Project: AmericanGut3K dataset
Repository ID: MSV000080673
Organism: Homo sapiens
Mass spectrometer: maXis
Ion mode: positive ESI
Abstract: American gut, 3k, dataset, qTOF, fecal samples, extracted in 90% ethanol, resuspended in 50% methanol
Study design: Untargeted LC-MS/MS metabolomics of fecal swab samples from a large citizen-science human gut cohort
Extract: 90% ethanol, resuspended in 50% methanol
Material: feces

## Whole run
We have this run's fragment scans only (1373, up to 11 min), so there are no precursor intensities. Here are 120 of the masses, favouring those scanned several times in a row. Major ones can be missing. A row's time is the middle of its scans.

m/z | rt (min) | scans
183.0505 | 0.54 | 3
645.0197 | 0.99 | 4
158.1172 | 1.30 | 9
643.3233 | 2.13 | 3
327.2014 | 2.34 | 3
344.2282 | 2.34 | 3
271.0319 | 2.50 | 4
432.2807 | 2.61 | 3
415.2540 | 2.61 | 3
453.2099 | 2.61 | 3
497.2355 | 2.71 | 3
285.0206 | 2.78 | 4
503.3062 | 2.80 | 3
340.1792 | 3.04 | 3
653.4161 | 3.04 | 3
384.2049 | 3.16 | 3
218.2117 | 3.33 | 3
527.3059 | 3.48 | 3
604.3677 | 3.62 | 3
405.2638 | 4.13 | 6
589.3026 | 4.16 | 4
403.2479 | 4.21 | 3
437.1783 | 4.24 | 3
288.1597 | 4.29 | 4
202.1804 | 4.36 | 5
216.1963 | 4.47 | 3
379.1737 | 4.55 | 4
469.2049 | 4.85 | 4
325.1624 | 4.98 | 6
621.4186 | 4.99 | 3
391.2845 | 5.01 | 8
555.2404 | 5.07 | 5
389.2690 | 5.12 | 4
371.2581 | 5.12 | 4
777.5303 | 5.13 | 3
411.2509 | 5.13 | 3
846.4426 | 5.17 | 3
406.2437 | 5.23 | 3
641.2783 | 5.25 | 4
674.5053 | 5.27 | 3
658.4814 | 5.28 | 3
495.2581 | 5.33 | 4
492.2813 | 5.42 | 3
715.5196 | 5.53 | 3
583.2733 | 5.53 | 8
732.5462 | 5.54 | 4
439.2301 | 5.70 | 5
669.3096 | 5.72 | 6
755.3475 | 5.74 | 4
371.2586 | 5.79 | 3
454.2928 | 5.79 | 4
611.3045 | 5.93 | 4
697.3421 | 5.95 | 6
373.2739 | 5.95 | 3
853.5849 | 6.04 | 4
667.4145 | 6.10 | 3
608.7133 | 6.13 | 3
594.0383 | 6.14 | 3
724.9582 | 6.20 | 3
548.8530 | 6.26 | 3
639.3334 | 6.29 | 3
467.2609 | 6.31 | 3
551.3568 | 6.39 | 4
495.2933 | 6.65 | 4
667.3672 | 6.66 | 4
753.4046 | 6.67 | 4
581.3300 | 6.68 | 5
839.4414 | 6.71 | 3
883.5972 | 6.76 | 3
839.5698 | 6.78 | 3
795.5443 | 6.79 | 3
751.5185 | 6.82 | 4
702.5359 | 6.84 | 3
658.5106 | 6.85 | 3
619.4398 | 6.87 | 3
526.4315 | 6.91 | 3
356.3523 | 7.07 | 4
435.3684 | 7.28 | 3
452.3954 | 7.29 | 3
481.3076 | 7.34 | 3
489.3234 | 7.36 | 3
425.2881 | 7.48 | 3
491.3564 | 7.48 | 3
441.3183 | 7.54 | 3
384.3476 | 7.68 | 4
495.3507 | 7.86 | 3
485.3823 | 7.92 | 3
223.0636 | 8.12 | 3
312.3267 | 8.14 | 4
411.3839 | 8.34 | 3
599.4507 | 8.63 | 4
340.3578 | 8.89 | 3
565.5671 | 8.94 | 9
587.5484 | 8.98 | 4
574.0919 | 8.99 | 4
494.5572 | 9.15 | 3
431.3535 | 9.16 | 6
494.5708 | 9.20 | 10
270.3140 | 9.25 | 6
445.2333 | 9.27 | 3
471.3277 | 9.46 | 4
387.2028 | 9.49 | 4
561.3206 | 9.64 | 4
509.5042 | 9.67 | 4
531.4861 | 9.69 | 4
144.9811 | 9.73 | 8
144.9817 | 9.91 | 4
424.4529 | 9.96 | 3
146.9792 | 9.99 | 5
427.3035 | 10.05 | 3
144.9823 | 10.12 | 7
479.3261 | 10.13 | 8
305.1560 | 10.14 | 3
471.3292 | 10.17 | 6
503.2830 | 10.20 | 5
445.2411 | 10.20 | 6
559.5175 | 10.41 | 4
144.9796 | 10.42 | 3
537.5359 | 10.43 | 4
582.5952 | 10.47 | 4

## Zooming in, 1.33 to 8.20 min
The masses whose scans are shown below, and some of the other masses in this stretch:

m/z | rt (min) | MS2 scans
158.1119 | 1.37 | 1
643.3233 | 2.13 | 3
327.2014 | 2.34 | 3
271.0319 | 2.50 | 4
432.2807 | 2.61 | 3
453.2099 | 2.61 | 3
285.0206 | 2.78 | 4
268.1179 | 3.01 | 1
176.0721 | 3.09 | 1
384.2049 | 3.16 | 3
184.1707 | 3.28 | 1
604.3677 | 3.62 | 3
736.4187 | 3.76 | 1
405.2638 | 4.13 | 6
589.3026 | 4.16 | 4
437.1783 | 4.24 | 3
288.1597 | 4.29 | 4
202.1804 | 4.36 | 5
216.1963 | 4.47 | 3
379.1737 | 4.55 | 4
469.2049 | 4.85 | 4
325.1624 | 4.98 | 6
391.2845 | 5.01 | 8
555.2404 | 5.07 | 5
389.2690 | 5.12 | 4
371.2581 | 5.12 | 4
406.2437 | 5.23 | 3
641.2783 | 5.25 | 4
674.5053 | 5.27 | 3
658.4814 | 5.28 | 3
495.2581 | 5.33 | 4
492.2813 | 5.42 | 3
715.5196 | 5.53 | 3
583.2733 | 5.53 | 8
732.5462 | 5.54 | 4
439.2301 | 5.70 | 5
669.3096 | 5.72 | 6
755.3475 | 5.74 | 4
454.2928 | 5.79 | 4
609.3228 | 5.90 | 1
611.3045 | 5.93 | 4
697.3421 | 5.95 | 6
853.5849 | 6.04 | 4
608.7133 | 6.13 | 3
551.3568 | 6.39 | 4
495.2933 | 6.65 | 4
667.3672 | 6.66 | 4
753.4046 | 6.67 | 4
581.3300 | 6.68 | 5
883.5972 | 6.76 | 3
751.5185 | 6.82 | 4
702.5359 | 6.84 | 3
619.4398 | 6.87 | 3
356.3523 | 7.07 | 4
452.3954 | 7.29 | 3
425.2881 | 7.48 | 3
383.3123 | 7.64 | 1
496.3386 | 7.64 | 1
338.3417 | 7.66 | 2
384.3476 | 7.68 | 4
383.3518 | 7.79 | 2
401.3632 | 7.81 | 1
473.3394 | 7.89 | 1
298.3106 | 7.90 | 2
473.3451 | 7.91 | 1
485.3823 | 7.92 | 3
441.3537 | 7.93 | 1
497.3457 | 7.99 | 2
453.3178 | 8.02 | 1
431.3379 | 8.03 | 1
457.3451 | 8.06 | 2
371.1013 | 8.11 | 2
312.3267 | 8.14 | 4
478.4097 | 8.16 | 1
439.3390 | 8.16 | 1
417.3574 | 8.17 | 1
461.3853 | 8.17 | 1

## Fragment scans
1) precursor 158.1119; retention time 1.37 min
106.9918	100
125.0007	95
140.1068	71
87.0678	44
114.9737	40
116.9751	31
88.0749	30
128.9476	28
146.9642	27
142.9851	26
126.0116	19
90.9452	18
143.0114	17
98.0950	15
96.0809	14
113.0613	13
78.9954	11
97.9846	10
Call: No confident match or formula.

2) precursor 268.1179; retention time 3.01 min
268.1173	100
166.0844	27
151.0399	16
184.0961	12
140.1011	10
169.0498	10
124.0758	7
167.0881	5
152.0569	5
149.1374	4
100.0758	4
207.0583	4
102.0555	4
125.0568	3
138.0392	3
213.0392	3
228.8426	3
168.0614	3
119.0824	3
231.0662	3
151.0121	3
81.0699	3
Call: Ion C13H18NO5+, likely [M+H]+ of C13H17NO5; structure open.

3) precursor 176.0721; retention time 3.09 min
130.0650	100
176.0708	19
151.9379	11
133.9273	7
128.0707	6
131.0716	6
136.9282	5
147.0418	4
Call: Low-mass fragments fit 130.0650 C9H8N+. Often a marker: 130.0650 (indole methylene); isomers are possible.

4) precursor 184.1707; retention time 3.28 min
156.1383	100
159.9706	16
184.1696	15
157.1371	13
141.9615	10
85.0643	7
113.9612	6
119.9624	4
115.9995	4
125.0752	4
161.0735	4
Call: Ion C11H22NO+, likely [M+H]+ of C11H21NO; structure open. A better scan would help confirm this. Estimated probability 0.79.
Peak assignments:
- m/z 184.1696 C11H22NO+ (precursor)
- m/z 156.1383 C9H18NO+ (loss of C2H4)
- m/z 85.0643 C5H9O+ (loss of C6H13N)
Candidates for C11H21NO [M+H]+, with the chance of each:
- N-cyclopropyloctanamide, CCCCCCCC(=O)NC1CC1 0.11
- not listed 0.89

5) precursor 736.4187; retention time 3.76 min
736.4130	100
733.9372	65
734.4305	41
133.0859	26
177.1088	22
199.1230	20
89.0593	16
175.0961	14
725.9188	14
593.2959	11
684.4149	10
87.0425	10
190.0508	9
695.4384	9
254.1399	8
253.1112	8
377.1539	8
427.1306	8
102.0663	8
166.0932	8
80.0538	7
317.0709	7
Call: Low-mass fragments fit 133.0859 C6H13O3+, 89.0593 C4H9O2+. Often a marker: 133.0859 (polyethylene glycol unit), 89.0593 (polyethylene glycol unit); isomers are possible.

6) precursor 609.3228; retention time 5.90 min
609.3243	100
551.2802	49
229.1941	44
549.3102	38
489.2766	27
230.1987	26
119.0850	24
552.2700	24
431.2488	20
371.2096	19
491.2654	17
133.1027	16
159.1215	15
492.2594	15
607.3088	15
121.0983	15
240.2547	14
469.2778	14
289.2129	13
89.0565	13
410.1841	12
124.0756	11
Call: Low-mass fragments fit 119.0850 C9H11+.

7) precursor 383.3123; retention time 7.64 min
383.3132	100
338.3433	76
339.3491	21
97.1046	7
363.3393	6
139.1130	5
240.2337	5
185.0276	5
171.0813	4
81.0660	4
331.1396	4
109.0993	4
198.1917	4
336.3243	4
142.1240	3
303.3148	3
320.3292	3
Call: Ion formula probably C21H44NaO4+. Another ion of the same compound would help confirm this.

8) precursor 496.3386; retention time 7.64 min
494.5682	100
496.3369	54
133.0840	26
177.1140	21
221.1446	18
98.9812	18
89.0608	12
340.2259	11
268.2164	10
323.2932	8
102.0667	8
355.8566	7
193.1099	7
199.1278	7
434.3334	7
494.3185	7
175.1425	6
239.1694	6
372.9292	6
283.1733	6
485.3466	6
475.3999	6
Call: Ion formula probably C24H51NO7P+. This spectrum alone may not be enough to confirm it.

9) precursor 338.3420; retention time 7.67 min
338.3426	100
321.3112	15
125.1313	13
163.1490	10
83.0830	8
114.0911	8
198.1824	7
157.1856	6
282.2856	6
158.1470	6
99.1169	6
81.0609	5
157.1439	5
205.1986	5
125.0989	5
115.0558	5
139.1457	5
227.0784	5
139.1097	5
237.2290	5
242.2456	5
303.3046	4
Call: Ion formula probably C22H44NO+.

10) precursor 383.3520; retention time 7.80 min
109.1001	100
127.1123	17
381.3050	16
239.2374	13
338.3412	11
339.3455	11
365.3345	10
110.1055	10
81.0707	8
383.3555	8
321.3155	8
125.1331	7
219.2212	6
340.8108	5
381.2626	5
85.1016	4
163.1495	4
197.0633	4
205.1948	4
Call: Ion C24H47O3+, likely [M+H]+ of C24H46O3; structure open. Estimated probability 0.87.
Peak assignments:
- m/z 383.3555 C24H47O3+ (precursor)
- m/z 321.3155 C22H41O+ (loss of C2H6O2)
- m/z 239.2374 C16H31O+
- m/z 205.1948 C15H25+
- m/z 127.1123 C8H15O+
- m/z 125.1331 C9H17+
- m/z 109.1001 C8H13+
- m/z 85.1016 C6H13+
- m/z 81.0707 C6H9+

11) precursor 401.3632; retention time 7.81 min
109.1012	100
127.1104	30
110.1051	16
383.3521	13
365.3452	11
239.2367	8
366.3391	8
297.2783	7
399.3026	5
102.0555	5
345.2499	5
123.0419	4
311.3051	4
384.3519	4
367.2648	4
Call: Ion formula probably C24H49O4+. Another ion of the same compound would help confirm this. Estimated probability 0.90.
Peak assignments:
- m/z 383.3521 C24H47O3+ (loss of H2O)
- m/z 297.2783 C19H37O2+
- m/z 239.2367 C16H31O+
- m/z 109.1012 C8H13+

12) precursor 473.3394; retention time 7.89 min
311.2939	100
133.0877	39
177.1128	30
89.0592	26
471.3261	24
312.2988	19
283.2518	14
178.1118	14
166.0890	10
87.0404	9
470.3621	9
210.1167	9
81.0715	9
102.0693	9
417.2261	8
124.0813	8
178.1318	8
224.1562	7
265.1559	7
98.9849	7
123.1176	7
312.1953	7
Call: Low-mass fragments fit 123.1176 C9H15+, 89.0592 C4H9O2+. Often a marker: 89.0592 (polyethylene glycol unit); isomers are possible.

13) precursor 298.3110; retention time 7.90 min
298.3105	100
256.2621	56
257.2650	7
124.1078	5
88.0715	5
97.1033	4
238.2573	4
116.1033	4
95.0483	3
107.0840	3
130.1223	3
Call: [M+H]+ of C19H39NO; a weak lead is N-ethylheptadecanamide, CCCCCCCCCCCCCCCCC(=O)NCC or something close to it. Estimated probability 0.50. Class: Fatty Acyls. A better scan would help confirm this.
Peak assignments:
- m/z 298.3105 C19H40NO+ (precursor)
- m/z 256.2621 C16H34NO+ (loss of C3H6)
- m/z 130.1223 C7H16NO+

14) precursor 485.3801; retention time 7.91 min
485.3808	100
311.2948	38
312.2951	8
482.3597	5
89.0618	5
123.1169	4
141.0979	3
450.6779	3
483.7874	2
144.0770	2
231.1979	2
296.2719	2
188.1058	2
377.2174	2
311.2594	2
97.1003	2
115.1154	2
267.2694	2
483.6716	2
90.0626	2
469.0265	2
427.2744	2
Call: Ion formula probably C28H53O6+. A better scan would help confirm this. Estimated probability 0.75.
Peak assignments:
- m/z 485.3808 C28H53O6+ (precursor)
- m/z 311.2948 C20H39O2+
- m/z 311.2594 C19H35O3+
- m/z 123.1169 C9H15+
- m/z 97.1003 C7H13+
Candidates for C28H52O6 [M+H]+, with the chance of each:
- C=C(C)C(=O)OCCOCCOCCOC(=O)CCCCCCCCCCCCCCCCC 0.17
- not listed 0.83

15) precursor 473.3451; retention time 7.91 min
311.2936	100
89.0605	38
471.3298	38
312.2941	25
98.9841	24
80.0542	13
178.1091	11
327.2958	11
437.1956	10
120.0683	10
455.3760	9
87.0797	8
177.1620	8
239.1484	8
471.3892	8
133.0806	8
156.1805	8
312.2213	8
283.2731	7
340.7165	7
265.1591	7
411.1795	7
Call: Ion C26H49O7+, likely [M+H]+ of C26H48O7; structure open. A better scan would help confirm this. Estimated probability 0.70.
Peak assignments:
- m/z 311.2936 C20H39O2+
- m/z 239.1484 C10H23O6+
- m/z 87.0797 C5H11O+
Candidates for C26H48O7 [M+H]+, with the chance of each:
- 2,2-dicyclohexyl-1,4,7,10,13,16,19-heptaoxacyclohenicosane, C1CCC(C2(C3CCCCC3)COCCOCCOCCOCCOCCOCCO2)CC1 0.27
- not listed 0.73

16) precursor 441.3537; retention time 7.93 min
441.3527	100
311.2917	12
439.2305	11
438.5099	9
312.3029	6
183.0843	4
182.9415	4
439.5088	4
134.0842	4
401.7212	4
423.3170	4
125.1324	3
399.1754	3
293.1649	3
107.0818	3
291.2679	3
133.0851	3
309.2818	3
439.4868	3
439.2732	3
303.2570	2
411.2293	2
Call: Ion formula probably C24H50NaO5+. Another ion of the same compound would help confirm this.

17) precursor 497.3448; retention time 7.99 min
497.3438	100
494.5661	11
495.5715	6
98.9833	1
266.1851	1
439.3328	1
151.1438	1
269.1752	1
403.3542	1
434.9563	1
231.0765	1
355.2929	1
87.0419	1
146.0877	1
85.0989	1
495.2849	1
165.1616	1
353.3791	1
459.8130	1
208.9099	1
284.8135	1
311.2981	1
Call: Ion formula probably C28H49O7+. A better scan would help confirm this.

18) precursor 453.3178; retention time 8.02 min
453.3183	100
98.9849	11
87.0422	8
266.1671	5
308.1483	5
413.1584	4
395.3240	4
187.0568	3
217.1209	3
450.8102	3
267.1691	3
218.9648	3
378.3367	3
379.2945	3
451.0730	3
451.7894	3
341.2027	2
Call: Ion formula probably C24H46NaO6+. A better scan would help confirm this.

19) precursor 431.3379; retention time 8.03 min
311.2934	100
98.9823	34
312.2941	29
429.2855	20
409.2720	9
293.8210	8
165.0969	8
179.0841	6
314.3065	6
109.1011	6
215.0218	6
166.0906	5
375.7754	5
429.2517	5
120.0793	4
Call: Ion C24H47O6+, likely [M+H]+ of C24H46O6; structure open. Estimated probability 0.79.
Peak assignments:
- m/z 311.2934 C20H39O2+
- m/z 109.1011 C8H13+
Candidates for C24H46O6 [M+H]+, with the chance of each:
- 2-[2-(2-octadecanoyloxyethoxy)ethoxy]acetic acid, CCCCCCCCCCCCCCCCCC(=O)OCCOCCOCC(=O)O 0.48
- Sorbitan stearate, CCCCCCCCCCCCCCCCCC(=O)OCC(O)C1OCC(O)C1O 0.05
- not listed 0.47

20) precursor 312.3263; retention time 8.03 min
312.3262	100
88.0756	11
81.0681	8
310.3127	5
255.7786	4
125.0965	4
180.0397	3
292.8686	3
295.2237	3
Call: Composition C20H42NO+; not identified further. A better scan would help confirm this.

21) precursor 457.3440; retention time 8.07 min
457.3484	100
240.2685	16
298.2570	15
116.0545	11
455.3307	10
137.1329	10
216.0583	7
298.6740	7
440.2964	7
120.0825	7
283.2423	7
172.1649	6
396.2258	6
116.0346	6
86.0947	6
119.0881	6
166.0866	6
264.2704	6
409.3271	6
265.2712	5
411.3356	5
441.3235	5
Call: Low-mass fragments fit 137.1329 C10H17+, 116.0346 C4H6NO3+.

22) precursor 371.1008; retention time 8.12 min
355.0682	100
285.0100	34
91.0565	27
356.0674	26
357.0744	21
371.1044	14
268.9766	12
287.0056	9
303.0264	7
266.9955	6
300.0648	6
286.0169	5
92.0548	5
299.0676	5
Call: Likely siloxane background ion. Estimated probability 0.95.

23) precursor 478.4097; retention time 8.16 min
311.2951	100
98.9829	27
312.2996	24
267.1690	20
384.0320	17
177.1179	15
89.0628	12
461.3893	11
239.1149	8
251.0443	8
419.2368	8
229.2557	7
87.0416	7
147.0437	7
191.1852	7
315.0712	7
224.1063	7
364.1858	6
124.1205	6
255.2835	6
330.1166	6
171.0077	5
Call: Ion C26H56NO6+, likely [M+NH4]+ of C26H52O6; structure open. Some main peaks are unassigned, so the spectrum may be mixed.

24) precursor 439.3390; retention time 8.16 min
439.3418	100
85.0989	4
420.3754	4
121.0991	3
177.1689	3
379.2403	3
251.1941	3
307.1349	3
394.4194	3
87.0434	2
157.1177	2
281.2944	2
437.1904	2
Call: Ion formula probably C24H48NaO5+. Another ion of the same compound would help confirm this.

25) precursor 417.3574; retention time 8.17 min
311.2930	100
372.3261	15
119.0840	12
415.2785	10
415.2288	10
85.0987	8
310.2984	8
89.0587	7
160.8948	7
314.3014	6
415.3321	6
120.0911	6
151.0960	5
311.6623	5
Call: [M+H]+ of C24H48O5; a weak lead is 2-[2-(2-hydroxyethoxy)ethoxy]ethyl 16-methylheptadecanoate, CC(C)CCCCCCCCCCCCCCC(=O)OCCOCCOCCO or something close to it. Estimated probability 0.50.
Peak assignments:
- m/z 311.2930 C20H39O2+
- m/z 151.0960 C6H15O4+
Candidates for C24H48O5 [M+H]+, with the chance of each:
- 2-[2-(2-hydroxyethoxy)ethoxy]ethyl 16-methylheptadecanoate, CC(C)CCCCCCCCCCCCCCC(=O)OCCOCCOCCO 0.34
- 2-[2-(2-hydroxyethoxy)ethoxy]ethyl octadecanoate, CCCCCCCCCCCCCCCCCC(=O)OCCOCCOCCO 0.23
- CCCCCCCCCCCCCCC1(CCCOCC(CO)OC)OCCO1 0.05
- 2-[2-(2-hydroxyethoxy)ethoxy]ethyl 2-octyldecanoate, CCCCCCCCC(CCCCCCCC)C(=O)OCCOCCOCCO 0.05
- CCCCCCCCCCCC1(CCCCCCOCC(CO)OC)OCCO1 0.04
- not listed 0.29

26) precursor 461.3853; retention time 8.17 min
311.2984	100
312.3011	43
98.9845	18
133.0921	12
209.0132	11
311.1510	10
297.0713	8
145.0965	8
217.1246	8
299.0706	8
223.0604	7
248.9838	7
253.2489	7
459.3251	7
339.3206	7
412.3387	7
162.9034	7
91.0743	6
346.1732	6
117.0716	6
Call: Elutes with scan 23, and together they fit one molecule, C26H52O6, as [M+NH4]+ there and [M+H]+ here. The ion is then C26H53O6+.

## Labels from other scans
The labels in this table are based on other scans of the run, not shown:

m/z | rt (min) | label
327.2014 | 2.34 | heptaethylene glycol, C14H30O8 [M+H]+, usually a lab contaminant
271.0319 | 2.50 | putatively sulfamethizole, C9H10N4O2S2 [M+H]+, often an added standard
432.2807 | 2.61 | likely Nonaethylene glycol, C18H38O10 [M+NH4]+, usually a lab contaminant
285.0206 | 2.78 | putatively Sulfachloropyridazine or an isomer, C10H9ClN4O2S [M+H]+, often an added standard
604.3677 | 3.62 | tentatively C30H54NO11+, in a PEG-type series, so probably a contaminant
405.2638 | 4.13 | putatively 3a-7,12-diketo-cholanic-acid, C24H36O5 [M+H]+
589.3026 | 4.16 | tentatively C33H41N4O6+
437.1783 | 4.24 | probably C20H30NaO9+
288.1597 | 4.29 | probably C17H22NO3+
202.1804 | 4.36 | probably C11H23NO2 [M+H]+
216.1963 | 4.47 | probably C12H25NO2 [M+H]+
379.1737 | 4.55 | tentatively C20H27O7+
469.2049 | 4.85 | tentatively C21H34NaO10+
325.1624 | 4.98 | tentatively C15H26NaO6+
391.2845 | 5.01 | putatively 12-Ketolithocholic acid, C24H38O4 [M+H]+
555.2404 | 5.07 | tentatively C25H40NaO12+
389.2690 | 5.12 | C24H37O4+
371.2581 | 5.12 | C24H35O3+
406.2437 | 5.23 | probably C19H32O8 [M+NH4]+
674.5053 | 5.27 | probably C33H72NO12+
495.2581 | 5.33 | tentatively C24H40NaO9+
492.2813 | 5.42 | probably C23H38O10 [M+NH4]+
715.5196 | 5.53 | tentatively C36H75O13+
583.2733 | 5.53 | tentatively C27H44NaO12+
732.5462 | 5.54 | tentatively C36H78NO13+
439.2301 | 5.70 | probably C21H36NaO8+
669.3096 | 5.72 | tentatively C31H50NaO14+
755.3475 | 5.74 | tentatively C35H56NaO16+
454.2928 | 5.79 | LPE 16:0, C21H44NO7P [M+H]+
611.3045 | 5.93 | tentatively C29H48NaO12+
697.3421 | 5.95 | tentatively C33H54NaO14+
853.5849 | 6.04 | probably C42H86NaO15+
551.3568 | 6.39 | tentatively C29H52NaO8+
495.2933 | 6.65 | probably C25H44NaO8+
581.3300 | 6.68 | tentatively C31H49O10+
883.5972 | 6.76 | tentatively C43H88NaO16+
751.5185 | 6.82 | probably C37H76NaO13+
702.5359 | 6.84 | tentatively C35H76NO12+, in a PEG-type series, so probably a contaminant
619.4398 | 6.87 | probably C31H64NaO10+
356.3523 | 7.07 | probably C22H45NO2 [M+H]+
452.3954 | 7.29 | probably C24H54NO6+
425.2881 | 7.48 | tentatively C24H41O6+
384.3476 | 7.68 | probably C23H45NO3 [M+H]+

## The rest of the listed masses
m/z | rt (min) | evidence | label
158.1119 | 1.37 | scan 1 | not assigned
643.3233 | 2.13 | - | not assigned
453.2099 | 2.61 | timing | probably [M+K]+ of the molecule that gives 432.2807 (likely Nonaethylene glycol), usually a lab contaminant
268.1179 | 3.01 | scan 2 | probably C13H17NO5 [M+H]+
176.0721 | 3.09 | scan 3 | not assigned
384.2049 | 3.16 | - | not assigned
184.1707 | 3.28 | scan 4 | probably C11H21NO [M+H]+
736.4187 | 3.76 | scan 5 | not assigned
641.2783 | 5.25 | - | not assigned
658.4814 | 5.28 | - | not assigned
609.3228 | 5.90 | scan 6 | not assigned
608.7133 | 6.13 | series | probably an ethoxylated polymer, in a series with steps of C2H4O
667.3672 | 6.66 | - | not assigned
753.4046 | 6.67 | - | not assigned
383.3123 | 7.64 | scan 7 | tentatively C21H44NaO4+
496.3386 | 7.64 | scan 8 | tentatively C24H51NO7P+
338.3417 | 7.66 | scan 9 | tentatively C22H44NO+
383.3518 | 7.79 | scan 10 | probably C24H46O3 [M+H]+
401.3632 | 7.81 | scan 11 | tentatively C24H49O4+
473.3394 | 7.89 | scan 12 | not assigned
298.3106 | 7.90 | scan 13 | tentatively N-ethylheptadecanamide or an isomer, C19H39NO [M+H]+, usually a lab contaminant
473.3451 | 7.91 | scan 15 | probably C26H48O7 [M+H]+
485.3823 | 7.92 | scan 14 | tentatively C28H53O6+
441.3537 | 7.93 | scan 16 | tentatively C24H50NaO5+
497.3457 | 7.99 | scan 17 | tentatively C28H49O7+
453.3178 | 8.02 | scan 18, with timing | probably [M+Na]+ of the molecule that gives 431.3379 (C24H46O6)
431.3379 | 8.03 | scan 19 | probably C24H46O6 [M+H]+
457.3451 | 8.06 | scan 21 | not assigned
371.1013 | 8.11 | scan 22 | probably a siloxane background ion
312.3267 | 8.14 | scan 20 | probably C20H42NO+
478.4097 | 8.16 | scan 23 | probably C26H52O6 [M+NH4]+ (the spectrum may be mixed)
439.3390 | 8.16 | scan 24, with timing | probably [M+Na]+ of the molecule that gives 417.3574 (C24H48O5), usually a lab contaminant
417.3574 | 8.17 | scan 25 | tentatively 2-[2-(2-hydroxyethoxy)ethoxy]ethyl 16-methylheptadecanoate or an isomer, C24H48O5 [M+H]+, usually a lab contaminant
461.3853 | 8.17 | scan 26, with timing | probably [M+H]+ of the molecule that gives 478.4097 (C26H52O6)

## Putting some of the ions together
- At 2.61 min, 2 masses probably come from one molecule, likely Nonaethylene glycol (C18H38O10), usually a lab contaminant: 432.2807 [M+NH4]+ and 453.2099 [M+K]+.
- At 8.03 min, 2 masses probably come from one molecule, C24H46O6: 431.3379 [M+H]+ and 453.3178 [M+Na]+.
- At 8.16 min, 2 masses probably come from one molecule, C26H52O6: 478.4097 [M+NH4]+ and 461.3853 [M+H]+.
- At 8.17 min, 2 masses probably come from one molecule, tentatively 2-[2-(2-hydroxyethoxy)ethoxy]ethyl 16-methylheptadecanoate or an isomer (C24H48O5), usually a lab contaminant: 417.3574 [M+H]+ and 439.3390 [M+Na]+.